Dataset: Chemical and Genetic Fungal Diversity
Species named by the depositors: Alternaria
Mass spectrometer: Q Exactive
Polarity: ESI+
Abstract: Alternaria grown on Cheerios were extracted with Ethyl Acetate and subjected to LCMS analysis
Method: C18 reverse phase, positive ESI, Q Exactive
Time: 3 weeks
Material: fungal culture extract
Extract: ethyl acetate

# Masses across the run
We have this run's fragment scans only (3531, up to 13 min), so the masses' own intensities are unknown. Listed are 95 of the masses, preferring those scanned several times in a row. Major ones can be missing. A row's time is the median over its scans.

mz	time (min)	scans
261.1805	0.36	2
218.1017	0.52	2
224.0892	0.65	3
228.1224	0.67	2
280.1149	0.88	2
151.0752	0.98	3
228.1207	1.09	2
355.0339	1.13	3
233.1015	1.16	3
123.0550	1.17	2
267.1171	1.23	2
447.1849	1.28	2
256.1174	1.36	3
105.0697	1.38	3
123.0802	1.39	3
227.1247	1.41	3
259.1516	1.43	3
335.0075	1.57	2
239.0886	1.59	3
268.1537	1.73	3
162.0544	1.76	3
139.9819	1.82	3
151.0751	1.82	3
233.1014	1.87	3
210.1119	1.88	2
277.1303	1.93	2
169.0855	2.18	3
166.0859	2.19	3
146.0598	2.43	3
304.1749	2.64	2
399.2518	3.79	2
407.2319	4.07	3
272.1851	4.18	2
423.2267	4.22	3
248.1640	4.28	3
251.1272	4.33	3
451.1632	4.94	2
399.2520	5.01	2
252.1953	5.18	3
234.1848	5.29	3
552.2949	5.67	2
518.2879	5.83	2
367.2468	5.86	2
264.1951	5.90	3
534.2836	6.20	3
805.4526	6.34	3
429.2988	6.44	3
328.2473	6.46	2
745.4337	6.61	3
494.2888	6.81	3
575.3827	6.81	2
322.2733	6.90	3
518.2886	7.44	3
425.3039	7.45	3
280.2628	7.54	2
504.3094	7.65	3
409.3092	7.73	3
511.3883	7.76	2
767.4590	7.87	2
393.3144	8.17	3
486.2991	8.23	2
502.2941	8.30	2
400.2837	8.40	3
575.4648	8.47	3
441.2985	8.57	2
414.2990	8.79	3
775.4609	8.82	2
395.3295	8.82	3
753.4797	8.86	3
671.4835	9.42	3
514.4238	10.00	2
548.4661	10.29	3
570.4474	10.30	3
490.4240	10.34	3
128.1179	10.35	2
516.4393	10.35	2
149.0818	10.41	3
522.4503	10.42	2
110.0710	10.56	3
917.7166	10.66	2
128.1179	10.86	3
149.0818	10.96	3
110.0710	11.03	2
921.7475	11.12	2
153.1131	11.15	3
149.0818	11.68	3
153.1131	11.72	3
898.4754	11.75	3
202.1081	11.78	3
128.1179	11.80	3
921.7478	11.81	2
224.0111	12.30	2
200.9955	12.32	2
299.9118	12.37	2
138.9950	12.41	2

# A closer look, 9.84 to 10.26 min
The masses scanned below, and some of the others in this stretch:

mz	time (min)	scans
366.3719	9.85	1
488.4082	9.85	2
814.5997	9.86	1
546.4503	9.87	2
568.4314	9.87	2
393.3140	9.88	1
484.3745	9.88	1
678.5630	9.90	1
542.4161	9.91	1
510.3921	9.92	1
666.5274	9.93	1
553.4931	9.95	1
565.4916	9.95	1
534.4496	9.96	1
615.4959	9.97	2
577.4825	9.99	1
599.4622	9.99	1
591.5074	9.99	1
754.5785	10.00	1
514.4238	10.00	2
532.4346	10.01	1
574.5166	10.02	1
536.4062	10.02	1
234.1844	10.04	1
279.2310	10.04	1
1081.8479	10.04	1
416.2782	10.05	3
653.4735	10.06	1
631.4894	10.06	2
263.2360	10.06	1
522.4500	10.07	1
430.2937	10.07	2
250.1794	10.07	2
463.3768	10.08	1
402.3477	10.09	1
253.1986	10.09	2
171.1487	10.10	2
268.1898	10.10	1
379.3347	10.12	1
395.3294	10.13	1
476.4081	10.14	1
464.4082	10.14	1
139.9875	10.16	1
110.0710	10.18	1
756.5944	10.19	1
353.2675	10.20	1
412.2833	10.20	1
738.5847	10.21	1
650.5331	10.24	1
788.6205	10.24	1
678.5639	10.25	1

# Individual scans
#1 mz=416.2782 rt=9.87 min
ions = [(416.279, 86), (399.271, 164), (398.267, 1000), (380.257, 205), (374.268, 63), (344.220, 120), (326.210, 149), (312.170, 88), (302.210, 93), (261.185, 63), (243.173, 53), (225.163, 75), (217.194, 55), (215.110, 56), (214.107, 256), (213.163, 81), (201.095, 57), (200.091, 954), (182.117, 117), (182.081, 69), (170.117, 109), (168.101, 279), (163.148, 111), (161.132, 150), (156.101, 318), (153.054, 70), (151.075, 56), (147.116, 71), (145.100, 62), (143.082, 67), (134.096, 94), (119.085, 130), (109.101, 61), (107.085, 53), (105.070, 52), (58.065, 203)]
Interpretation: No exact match. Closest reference: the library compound, CCC(C)c1c(O)c(C(=O)C2C3C(C)CC(C)CC3C=CC2C2(C)OC2C)c(O)n1C ([M+H]+ 430.2952), shifted by -14.0157 (-CH2). So [M+H]+ of C25H37NO4. Most simply one CH2 fewer (demethylated form or lower homolog), position undetermined. Treat the relationship as a lead only.
Assigned peaks:
- 416.279: C25H38NO4+ (precursor)
- 398.267: C25H36NO3+
- 380.257: C25H34NO2+
- 374.268: C23H36NO3+
- 344.220: C21H30NO3+
- 326.210: C21H28NO2+
- 302.210: C19H28NO2+
- 261.185: C17H25O2+
- 243.173: C17H23O+
- 225.163: C17H21+
- 217.194: C16H25+
- 214.107: C10H16NO4+
- 213.163: C16H21+
- 200.091: C9H14NO4+
- 182.117: C10H16NO2+
- 182.081: C9H12NO3+
- 170.117: C9H16NO2+
- 168.101: C9H14NO2+
- 163.148: C12H19+
- 161.132: C12H17+
- 156.101: C8H14NO2+
- 147.116: C11H15+
- 145.100: C11H13+
- 119.085: C9H11+
- 109.101: C8H13+
- 107.085: C8H11+
- 105.070: C8H9+

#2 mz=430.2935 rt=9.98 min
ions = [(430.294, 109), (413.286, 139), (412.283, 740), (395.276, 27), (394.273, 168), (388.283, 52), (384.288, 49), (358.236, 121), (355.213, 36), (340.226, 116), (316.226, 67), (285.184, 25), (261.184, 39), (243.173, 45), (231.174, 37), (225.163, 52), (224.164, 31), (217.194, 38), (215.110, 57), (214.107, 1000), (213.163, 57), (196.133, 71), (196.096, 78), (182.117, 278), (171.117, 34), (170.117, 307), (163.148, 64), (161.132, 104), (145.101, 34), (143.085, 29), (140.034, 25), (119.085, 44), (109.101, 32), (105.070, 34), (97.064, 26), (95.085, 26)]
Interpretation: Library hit: CCC(C)c1c(O)c(C(=O)C2C3C(C)CC(C)CC3C=CC2C2(C)OC2C)c(O)n1C; C26H39NO4; [M+H]+.
Assigned peaks:
- 430.294: C26H40NO4+ (precursor)
- 412.283: C26H38NO3+
- 394.273: C26H36NO2+
- 388.283: C24H38NO3+
- 384.288: C25H38NO2+
- 358.236: C22H32NO3+ from *C1C=CC2CC(C)CC(C)C2C1C(=O)c1c(O)c(C(C)CC)n(C)c1O
- 340.226: C22H30NO2+
- 316.226: C20H30NO2+
- 285.184: C19H25O2+
- 261.184: C17H25O2+ from *C(=O)C1C2C(C)CC(C)CC2C=CC1C1(C)OC1C
- 243.173: C17H23O+
- 231.174: C16H23O+
- 225.163: C17H21+
- 224.164: C13H22NO2+
- 217.194: C16H25+
- 214.107: C10H16NO4+
- 213.163: C16H21+
- 196.133: C11H18NO2+
- 196.096: C10H14NO3+ from *C(=O)c1c(O)c(C(C)CC)n(C)c1O
- 182.117: C10H16NO2+
- 171.117: C13H15+
- 170.117: C9H16NO2+ from *c1c(O)c(C(C)CC)n(C)c1O
- 163.148: C12H19+
- 161.132: C12H17+
- 145.101: C11H13+
- 143.085: C11H11+
- 140.034: C6H6NO3+
- 119.085: C9H11+
- 109.101: C8H13+
- 105.070: C8H9+
- 97.064: C6H9O+
- 95.085: C7H11+

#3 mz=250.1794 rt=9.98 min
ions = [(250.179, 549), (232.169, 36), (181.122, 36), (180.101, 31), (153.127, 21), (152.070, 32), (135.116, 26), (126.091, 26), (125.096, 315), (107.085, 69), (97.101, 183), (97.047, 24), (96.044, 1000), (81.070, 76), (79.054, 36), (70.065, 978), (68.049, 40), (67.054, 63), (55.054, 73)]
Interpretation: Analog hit: *N1C=CCC1 with * = one 11:1;O3 acyl chain | [M+H-H2O]+ | delta -15.9949 | -O. Ion formula C15H24NO2+. Treat the relationship as a lead only.
Assigned peaks:
- 250.179: C15H24NO2+ (precursor)
- 232.169: C15H22NO+
- 181.122: C11H17O2+
- 180.101: C10H14NO2+
- 152.070: C8H10NO2+
- 135.116: C10H15+
- 125.096: C8H13O+
- 107.085: C8H11+
- 97.101: C7H13+
- 96.044: C5H6NO+
- 81.070: C6H9+
- 79.054: C6H7+
- 70.065: C4H8N+
- 68.049: C4H6N+
- 67.054: C5H7+
- 55.054: C4H7+

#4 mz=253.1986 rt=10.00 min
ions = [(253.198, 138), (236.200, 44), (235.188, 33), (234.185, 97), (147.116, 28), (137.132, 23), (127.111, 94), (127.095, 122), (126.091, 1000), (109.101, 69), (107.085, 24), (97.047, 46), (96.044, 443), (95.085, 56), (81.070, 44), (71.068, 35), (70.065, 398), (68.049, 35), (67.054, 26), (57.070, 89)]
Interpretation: Composition C15H26NO2+; not identified further. What was isolated is the M+1 isotope of that ion.

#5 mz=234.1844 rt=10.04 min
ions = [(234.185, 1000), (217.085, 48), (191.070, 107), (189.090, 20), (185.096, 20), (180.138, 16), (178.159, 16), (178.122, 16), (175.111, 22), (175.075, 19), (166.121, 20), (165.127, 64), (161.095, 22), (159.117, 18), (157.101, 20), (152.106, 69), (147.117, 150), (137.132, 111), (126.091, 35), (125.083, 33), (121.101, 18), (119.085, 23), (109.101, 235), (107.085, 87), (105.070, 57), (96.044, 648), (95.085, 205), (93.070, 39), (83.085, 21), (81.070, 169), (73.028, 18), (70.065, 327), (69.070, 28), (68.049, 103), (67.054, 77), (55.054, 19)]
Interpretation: C15H24NO+; most likely C15H23NO as [M+H]+. No structure assigned.
Assigned peaks:
- 234.185: C15H24NO+ (precursor)
- 165.127: C11H17O+
- 152.106: C9H14NO+
- 147.117: C11H15+
- 137.132: C10H17+
- 126.091: C7H12NO+
- 109.101: C8H13+
- 107.085: C8H11+
- 105.070: C8H9+
- 96.044: C5H6NO+
- 95.085: C7H11+
- 93.070: C7H9+
- 81.070: C6H9+
- 70.065: C4H8N+
- 69.070: C5H9+
- 68.049: C4H6N+
- 67.054: C5H7+

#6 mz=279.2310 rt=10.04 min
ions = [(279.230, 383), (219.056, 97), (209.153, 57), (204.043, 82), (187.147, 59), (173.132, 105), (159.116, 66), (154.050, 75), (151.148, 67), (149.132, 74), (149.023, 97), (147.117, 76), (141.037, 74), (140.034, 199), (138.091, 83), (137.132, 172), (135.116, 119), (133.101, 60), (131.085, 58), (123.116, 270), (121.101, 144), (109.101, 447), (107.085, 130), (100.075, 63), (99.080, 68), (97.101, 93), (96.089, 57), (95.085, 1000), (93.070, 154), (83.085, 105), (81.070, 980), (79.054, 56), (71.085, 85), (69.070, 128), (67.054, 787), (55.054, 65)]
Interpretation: Composition C18H31O2+; not identified further. May be an in-source fragment.
Assigned peaks:
- 279.230: C18H31O2+ (precursor)
- 209.153: C13H21O2+
- 151.148: C11H19+
- 149.132: C11H17+
- 147.117: C11H15+
- 137.132: C10H17+
- 135.116: C10H15+
- 133.101: C10H13+
- 131.085: C10H11+
- 123.116: C9H15+
- 121.101: C9H13+
- 109.101: C8H13+
- 107.085: C8H11+
- 99.080: C6H11O+
- 97.101: C7H13+
- 95.085: C7H11+
- 93.070: C7H9+
- 83.085: C6H11+
- 81.070: C6H9+
- 79.054: C6H7+
- 71.085: C5H11+
- 69.070: C5H9+
- 67.054: C5H7+
- 55.054: C4H7+

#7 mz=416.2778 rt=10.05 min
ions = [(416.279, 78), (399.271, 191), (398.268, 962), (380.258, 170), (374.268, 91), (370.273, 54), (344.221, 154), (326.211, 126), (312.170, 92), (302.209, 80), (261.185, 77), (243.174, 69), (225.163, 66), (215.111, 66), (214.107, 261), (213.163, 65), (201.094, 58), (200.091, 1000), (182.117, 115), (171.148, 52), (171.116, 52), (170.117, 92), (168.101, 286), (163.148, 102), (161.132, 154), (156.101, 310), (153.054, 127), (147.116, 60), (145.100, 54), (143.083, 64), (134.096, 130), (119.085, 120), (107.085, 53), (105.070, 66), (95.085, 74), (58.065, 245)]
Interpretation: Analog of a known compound (CCC(C)c1c(O)c(C(=O)C2C3C(C)CC(C)CC3C=CC2C2(C)OC2C)c(O)n1C); mass difference -14.0157, -CH2. Likely C25H37NO4, observed as [M+H]+. Most simply one CH2 fewer (demethylated form or lower homolog), position undetermined. Treat the relationship as a lead only.
Assigned peaks:
- 416.279: C25H38NO4+ (precursor)
- 398.268: C25H36NO3+
- 380.258: C25H34NO2+
- 374.268: C23H36NO3+
- 370.273: C24H36NO2+
- 344.221: C21H30NO3+
- 326.211: C21H28NO2+
- 261.185: C17H25O2+
- 243.174: C17H23O+
- 225.163: C17H21+
- 214.107: C10H16NO4+
- 213.163: C16H21+
- 200.091: C9H14NO4+
- 182.117: C10H16NO2+
- 171.116: C13H15+
- 170.117: C9H16NO2+
- 168.101: C9H14NO2+
- 163.148: C12H19+
- 161.132: C12H17+
- 156.101: C8H14NO2+
- 147.116: C11H15+
- 145.100: C11H13+
- 119.085: C9H11+
- 107.085: C8H11+
- 105.070: C8H9+
- 95.085: C7H11+

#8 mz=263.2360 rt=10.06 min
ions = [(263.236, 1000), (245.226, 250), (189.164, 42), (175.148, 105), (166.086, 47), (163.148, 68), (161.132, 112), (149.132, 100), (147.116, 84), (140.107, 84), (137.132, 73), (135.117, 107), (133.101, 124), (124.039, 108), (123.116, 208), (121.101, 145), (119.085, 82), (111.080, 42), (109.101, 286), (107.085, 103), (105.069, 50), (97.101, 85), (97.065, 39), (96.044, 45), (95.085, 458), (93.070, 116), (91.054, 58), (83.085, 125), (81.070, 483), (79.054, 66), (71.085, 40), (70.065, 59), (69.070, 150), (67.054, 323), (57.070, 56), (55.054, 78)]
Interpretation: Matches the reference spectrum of 2,4,6-Tri-tert-butylphenol. Formula C18H30O, ion [M+H]+, structure CC(C)(C)c1cc(C(C)(C)C)c(O)c(C(C)(C)C)c1. (Benzenoids > Benzene and substituted derivatives).
Assigned peaks:
- 263.236: C18H31O+ (precursor)
- 245.226: C18H29+
- 189.164: C14H21+
- 175.148: C13H19+
- 163.148: C12H19+
- 161.132: C12H17+
- 149.132: C11H17+
- 147.116: C11H15+
- 135.117: C10H15+
- 133.101: C10H13+
- 123.116: C9H15+
- 121.101: C9H13+
- 119.085: C9H11+
- 109.101: C8H13+
- 107.085: C8H11+
- 105.069: C8H9+
- 95.085: C7H11+
- 93.070: C7H9+
- 91.054: C7H7+
- 83.085: C6H11+
- 81.070: C6H9+
- 79.054: C6H7+
- 69.070: C5H9+
- 67.054: C5H7+
- 57.070: C4H9+
- 55.054: C4H7+

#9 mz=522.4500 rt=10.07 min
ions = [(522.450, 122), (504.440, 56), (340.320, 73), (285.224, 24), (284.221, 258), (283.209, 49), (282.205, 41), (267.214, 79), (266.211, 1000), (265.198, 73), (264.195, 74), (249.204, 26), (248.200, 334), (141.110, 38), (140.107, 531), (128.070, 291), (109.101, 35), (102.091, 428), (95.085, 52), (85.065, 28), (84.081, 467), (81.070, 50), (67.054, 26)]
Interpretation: C32H60NO4+; most likely C32H59NO4 as [M+H]+. No structure assigned.
Assigned peaks:
- 522.450: C32H60NO4+ (precursor)
- 504.440: C32H58NO3+
- 340.320: C21H42NO2+
- 284.221: C16H30NO3+
- 282.205: C16H28NO3+
- 266.211: C16H28NO2+
- 264.195: C16H26NO2+
- 248.200: C16H26NO+
- 140.107: C8H14NO+
- 128.070: C6H10NO2+
- 102.091: C5H12NO+
- 95.085: C7H11+
- 84.081: C5H10N+
- 81.070: C6H9+

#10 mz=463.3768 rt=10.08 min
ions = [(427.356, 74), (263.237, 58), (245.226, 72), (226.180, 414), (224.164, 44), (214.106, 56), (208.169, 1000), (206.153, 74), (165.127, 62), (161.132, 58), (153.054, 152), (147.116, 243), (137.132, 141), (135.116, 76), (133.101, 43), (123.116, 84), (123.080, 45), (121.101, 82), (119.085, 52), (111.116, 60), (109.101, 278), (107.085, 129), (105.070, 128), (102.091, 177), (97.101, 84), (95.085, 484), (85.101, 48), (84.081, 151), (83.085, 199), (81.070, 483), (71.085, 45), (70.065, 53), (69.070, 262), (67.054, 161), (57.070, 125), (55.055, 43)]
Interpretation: Small ions: 165.127 C11H17O+, 161.132 C12H17+, 153.054 C8H9O3+, 147.116 C11H15+, 137.132 C10H17+, 135.116 C10H15+, 123.116 C9H15+, 121.101 C9H13+, 119.085 C9H11+, 111.116 C8H15+, 109.101 C8H13+, 107.085 C8H11+, 105.070 C8H9+, 102.091 C5H12NO+, 97.101 C7H13+, 95.085 C7H11+, 84.081 C5H10N+, 83.085 C6H11+, 81.070 C6H9+, 70.065 C4H8N+, 69.070 C5H9+, 67.054 C5H7+, 57.070 C4H9+. Possible markers: 84.081 (lysine or pipecolate immonium).

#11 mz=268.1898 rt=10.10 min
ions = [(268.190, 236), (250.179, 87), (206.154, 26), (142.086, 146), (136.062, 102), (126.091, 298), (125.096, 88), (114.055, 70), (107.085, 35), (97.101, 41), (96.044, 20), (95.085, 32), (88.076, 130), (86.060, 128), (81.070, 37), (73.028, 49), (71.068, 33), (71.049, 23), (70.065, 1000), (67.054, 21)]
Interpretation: Composition C15H26NO3+; not identified further. May be an in-source fragment.
Assigned peaks:
- 268.190: C15H26NO3+ (precursor)
- 250.179: C15H24NO2+
- 142.086: C7H12NO2+
- 126.091: C7H12NO+
- 125.096: C8H13O+
- 114.055: C5H8NO2+
- 97.101: C7H13+
- 88.076: C4H10NO+
- 86.060: C4H8NO+
- 73.028: C3H5O2+
- 70.065: C4H8N+

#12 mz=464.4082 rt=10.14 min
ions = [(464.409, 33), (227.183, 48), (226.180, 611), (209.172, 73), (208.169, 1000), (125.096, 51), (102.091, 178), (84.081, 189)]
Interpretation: Composition C29H54NO3+; not identified further.
Assigned peaks:
- 464.409: C29H54NO3+ (precursor)
- 226.180: C13H24NO2+
- 208.169: C13H22NO+
- 125.096: C8H13O+
- 102.091: C5H12NO+
- 84.081: C5H10N+

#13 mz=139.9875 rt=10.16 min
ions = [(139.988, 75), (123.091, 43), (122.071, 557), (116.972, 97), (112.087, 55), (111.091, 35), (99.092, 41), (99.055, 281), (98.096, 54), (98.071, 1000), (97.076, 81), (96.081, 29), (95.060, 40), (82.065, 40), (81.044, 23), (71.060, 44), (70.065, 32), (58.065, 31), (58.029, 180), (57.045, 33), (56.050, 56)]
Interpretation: No confident match or formula.

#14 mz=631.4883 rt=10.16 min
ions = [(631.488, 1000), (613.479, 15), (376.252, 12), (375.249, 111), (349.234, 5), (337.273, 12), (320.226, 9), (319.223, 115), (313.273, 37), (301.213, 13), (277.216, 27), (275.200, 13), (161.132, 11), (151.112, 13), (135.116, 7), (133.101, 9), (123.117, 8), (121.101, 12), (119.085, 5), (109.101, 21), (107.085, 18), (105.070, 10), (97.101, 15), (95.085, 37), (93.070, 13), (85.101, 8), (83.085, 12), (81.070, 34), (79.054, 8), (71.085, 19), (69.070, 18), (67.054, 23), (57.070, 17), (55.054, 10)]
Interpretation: Best ion formula, uncertain: C37H68NaO6+.
Assigned peaks:
- 631.488: C37H68NaO6+ (precursor)
- 613.479: C37H66NaO5+
- 375.249: C21H36NaO4+
- 349.234: C19H34NaO4+
- 337.273: C21H37O3+
- 319.223: C18H32NaO3+
- 313.273: C19H37O3+
- 301.213: C18H30NaO2+
- 277.216: C18H29O2+
- 275.200: C18H27O2+
- 161.132: C12H17+
- 151.112: C10H15O+
- 135.116: C10H15+
- 133.101: C10H13+
- 123.117: C9H15+
- 121.101: C9H13+
- 119.085: C9H11+
- 109.101: C8H13+
- 107.085: C8H11+
- 105.070: C8H9+
- 97.101: C7H13+
- 95.085: C7H11+
- 93.070: C7H9+
- 85.101: C6H13+
- 83.085: C6H11+
- 81.070: C6H9+
- 79.054: C6H7+
- 71.085: C5H11+
- 69.070: C5H9+
- 67.054: C5H7+
- 57.070: C4H9+
- 55.054: C4H7+

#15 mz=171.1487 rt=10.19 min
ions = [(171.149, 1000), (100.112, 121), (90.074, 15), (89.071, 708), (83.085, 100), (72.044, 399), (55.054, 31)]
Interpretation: C9H19N2O+; most likely C9H18N2O as [M+H]+. No structure assigned.
Assigned peaks:
- 171.149: C9H19N2O+ (precursor)
- 100.112: C6H14N+
- 89.071: C3H9N2O+
- 83.085: C6H11+
- 72.044: C3H6NO+
- 55.054: C4H7+
Possible structures for C9H18N2O [M+H]+ (probability):
- 3-Cyclohexyl-1,1-dimethylurea, CN(C)C(=O)NC1CCCCC1 0.28
- other 0.72

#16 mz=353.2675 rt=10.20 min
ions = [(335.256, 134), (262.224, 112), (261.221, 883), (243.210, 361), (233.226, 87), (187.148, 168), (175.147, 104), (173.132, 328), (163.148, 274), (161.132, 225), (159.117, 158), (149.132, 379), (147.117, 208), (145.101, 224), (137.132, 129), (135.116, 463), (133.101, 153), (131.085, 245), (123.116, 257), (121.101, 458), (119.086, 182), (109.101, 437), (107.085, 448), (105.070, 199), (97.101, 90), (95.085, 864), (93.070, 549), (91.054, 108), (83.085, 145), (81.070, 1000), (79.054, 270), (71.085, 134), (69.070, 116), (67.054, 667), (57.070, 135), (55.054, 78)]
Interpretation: Composition C21H37O4+; not identified further. Class: Fatty Acyls.
Assigned peaks:
- 261.221: C18H29O+
- 243.210: C18H27+
- 233.226: C17H29+
- 187.148: C14H19+
- 175.147: C13H19+
- 173.132: C13H17+
- 163.148: C12H19+
- 161.132: C12H17+
- 159.117: C12H15+
- 149.132: C11H17+
- 147.117: C11H15+
- 145.101: C11H13+
- 137.132: C10H17+
- 135.116: C10H15+
- 133.101: C10H13+
- 131.085: C10H11+
- 123.116: C9H15+
- 121.101: C9H13+
- 119.086: C9H11+
- 109.101: C8H13+
- 107.085: C8H11+
- 105.070: C8H9+
- 97.101: C7H13+
- 95.085: C7H11+
- 93.070: C7H9+
- 91.054: C7H7+
- 83.085: C6H11+
- 81.070: C6H9+
- 79.054: C6H7+
- 71.085: C5H11+
- 69.070: C5H9+
- 67.054: C5H7+
- 57.070: C4H9+
- 55.054: C4H7+

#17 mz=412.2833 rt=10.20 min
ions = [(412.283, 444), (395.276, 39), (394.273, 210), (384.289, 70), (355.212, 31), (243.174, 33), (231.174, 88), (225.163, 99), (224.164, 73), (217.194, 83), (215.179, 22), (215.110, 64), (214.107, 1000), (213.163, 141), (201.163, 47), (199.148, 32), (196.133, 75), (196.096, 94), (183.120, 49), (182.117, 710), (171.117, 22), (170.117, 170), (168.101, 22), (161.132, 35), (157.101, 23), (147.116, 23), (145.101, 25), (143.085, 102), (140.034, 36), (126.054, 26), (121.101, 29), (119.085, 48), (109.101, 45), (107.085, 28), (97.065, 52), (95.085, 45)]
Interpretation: Composition C26H38NO3+; not identified further. Class: Prenol lipids.
Assigned peaks:
- 412.283: C26H38NO3+ (precursor)
- 394.273: C26H36NO2+
- 384.289: C25H38NO2+
- 231.174: C16H23O+
- 225.163: C17H21+
- 224.164: C13H22NO2+
- 217.194: C16H25+
- 213.163: C16H21+
- 201.163: C15H21+
- 196.133: C11H18NO2+
- 196.096: C10H14NO3+
- 182.117: C10H16NO2+
- 170.117: C9H16NO2+
- 143.085: C11H11+
- 119.085: C9H11+
- 109.101: C8H13+
- 97.065: C6H9O+
- 95.085: C7H11+

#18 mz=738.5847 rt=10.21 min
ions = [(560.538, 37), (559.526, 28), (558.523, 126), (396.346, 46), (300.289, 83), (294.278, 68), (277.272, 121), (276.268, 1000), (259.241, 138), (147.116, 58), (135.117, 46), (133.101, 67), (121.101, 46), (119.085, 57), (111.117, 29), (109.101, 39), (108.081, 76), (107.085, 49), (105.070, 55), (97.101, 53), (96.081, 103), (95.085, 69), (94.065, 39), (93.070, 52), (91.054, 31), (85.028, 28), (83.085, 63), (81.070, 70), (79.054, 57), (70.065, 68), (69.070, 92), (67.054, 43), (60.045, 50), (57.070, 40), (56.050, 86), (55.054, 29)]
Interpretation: C43H80NO8+; most likely C43H79NO8 as [M+H]+. No structure assigned. Class: Sphingolipids.
Assigned peaks:
- 558.523: C37H68NO2+
- 396.346: C24H46NO3+
- 300.289: C18H38NO2+
- 294.278: C19H36NO+
- 276.268: C19H34N+
- 259.241: C19H31+
- 147.116: C11H15+
- 135.117: C10H15+
- 133.101: C10H13+
- 121.101: C9H13+
- 119.085: C9H11+
- 108.081: C7H10N+
- 107.085: C8H11+
- 105.070: C8H9+
- 97.101: C7H13+
- 96.081: C6H10N+
- 95.085: C7H11+
- 93.070: C7H9+
- 83.085: C6H11+
- 81.070: C6H9+
- 79.054: C6H7+
- 70.065: C4H8N+
- 69.070: C5H9+
- 67.054: C5H7+
- 60.045: C2H6NO+
- 56.050: C3H6N+

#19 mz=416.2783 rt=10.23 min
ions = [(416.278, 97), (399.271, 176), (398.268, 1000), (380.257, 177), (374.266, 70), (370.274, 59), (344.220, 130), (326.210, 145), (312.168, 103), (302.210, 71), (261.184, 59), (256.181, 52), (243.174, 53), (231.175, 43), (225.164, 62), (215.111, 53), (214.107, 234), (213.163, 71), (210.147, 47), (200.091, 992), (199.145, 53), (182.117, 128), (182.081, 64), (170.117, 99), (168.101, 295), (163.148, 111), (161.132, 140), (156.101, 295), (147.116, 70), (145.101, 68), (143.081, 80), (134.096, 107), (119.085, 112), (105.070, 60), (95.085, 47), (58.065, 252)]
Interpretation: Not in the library, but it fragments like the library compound (CCC(C)c1c(O)c(C(=O)C2C3C(C)CC(C)CC3C=CC2C2(C)OC2C)c(O)n1C) offset by -14.0157 = -CH2. Formula C25H37NO4, [M+H]+. Probably one CH2 fewer (demethylated form or lower homolog); the site is not known. The formula is firmer than the structure.
Assigned peaks:
- 416.278: C25H38NO4+ (precursor)
- 398.268: C25H36NO3+
- 380.257: C25H34NO2+
- 370.274: C24H36NO2+
- 344.220: C21H30NO3+
- 326.210: C21H28NO2+
- 302.210: C19H28NO2+
- 261.184: C17H25O2+
- 243.174: C17H23O+
- 225.164: C17H21+
- 214.107: C10H16NO4+
- 213.163: C16H21+
- 200.091: C9H14NO4+
- 182.117: C10H16NO2+
- 182.081: C9H12NO3+
- 170.117: C9H16NO2+
- 168.101: C9H14NO2+
- 163.148: C12H19+
- 161.132: C12H17+
- 156.101: C8H14NO2+
- 147.116: C11H15+
- 145.101: C11H13+
- 119.085: C9H11+
- 105.070: C8H9+
- 95.085: C7H11+

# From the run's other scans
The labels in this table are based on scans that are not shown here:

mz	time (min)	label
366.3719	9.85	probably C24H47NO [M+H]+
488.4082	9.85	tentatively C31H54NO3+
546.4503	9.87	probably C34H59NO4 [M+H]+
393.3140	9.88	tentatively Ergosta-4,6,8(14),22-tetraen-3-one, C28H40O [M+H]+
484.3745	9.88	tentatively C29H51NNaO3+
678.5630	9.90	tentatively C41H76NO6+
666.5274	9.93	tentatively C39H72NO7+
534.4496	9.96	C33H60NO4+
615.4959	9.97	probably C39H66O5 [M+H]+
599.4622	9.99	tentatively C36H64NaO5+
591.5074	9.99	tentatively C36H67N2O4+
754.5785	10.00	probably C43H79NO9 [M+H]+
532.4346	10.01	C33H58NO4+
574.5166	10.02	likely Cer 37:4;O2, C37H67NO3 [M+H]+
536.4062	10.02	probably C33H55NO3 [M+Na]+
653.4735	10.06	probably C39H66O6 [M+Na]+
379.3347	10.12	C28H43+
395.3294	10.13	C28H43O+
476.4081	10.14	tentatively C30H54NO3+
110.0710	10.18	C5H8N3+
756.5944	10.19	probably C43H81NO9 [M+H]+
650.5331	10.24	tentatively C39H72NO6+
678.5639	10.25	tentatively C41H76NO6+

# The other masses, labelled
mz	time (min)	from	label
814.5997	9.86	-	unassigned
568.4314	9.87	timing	probably [M+Na]+ of the molecule that gives 546.4503 (C34H59NO4)
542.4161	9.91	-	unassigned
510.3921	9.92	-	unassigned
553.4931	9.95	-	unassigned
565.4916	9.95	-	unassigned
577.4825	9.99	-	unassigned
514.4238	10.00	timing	probably [M+H]+ of the molecule that gives 536.4062 (C33H55NO3)
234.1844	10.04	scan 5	probably C15H23NO [M+H]+
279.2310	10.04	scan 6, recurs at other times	C18H31O2+ (perhaps background, or a peak's tail)
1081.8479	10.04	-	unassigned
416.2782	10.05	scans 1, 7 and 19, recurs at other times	probably C25H37NO4 [M+H]+ (perhaps background, or a peak's tail)
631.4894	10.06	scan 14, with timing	tentatively C37H68NaO6+, though it may just be [M+H]+ of the molecule that gives 653.4735 (C39H66O6)
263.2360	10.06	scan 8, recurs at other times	putatively 2,4,6-Tri-tert-butylphenol, C18H30O [M+H]+, usually a lab contaminant (perhaps background, or a peak's tail)
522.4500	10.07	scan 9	probably C32H59NO4 [M+H]+
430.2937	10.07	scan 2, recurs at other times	putatively CCC(C)c1c(O)c(C(=O)C2C3C(C)CC(C)CC3C=CC2C2(C)OC2C)c(O)n1C, C26H39NO4 [M+H]+ (perhaps background, or a peak's tail)
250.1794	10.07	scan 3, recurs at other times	C15H24NO2+ (perhaps background, or a peak's tail)
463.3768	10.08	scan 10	unassigned
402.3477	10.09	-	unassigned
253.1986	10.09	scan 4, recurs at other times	perhaps an isotope peak of C15H26NO2+ (perhaps background, or a peak's tail)
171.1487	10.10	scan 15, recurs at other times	probably C9H18N2O [M+H]+ (perhaps background, or a peak's tail)
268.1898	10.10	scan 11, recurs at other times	C15H26NO3+ (perhaps background, or a peak's tail)
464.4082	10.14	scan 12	C29H54NO3+
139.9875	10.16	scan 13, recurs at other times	unassigned (perhaps background, or a peak's tail)
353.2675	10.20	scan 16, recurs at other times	C21H37O4+ (perhaps background, or a peak's tail)
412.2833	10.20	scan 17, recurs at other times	C26H38NO3+ (perhaps background, or a peak's tail)
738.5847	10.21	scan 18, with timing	probably [M+H-H2O]+ of the molecule that gives 756.5944 (C43H81NO9)
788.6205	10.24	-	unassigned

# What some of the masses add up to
- At 9.87 min, 2 masses probably come from one molecule, C34H59NO4: 546.4503 [M+H]+ and 568.4314 [M+Na]+.
- At 10.02 min, 2 masses probably come from one molecule, C33H55NO3: 536.4062 [M+Na]+ and 514.4238 [M+H]+.
- At 10.19 min, 2 masses probably come from one molecule, C43H81NO9: 756.5944 [M+H]+ and 738.5847 [M+H-H2O]+.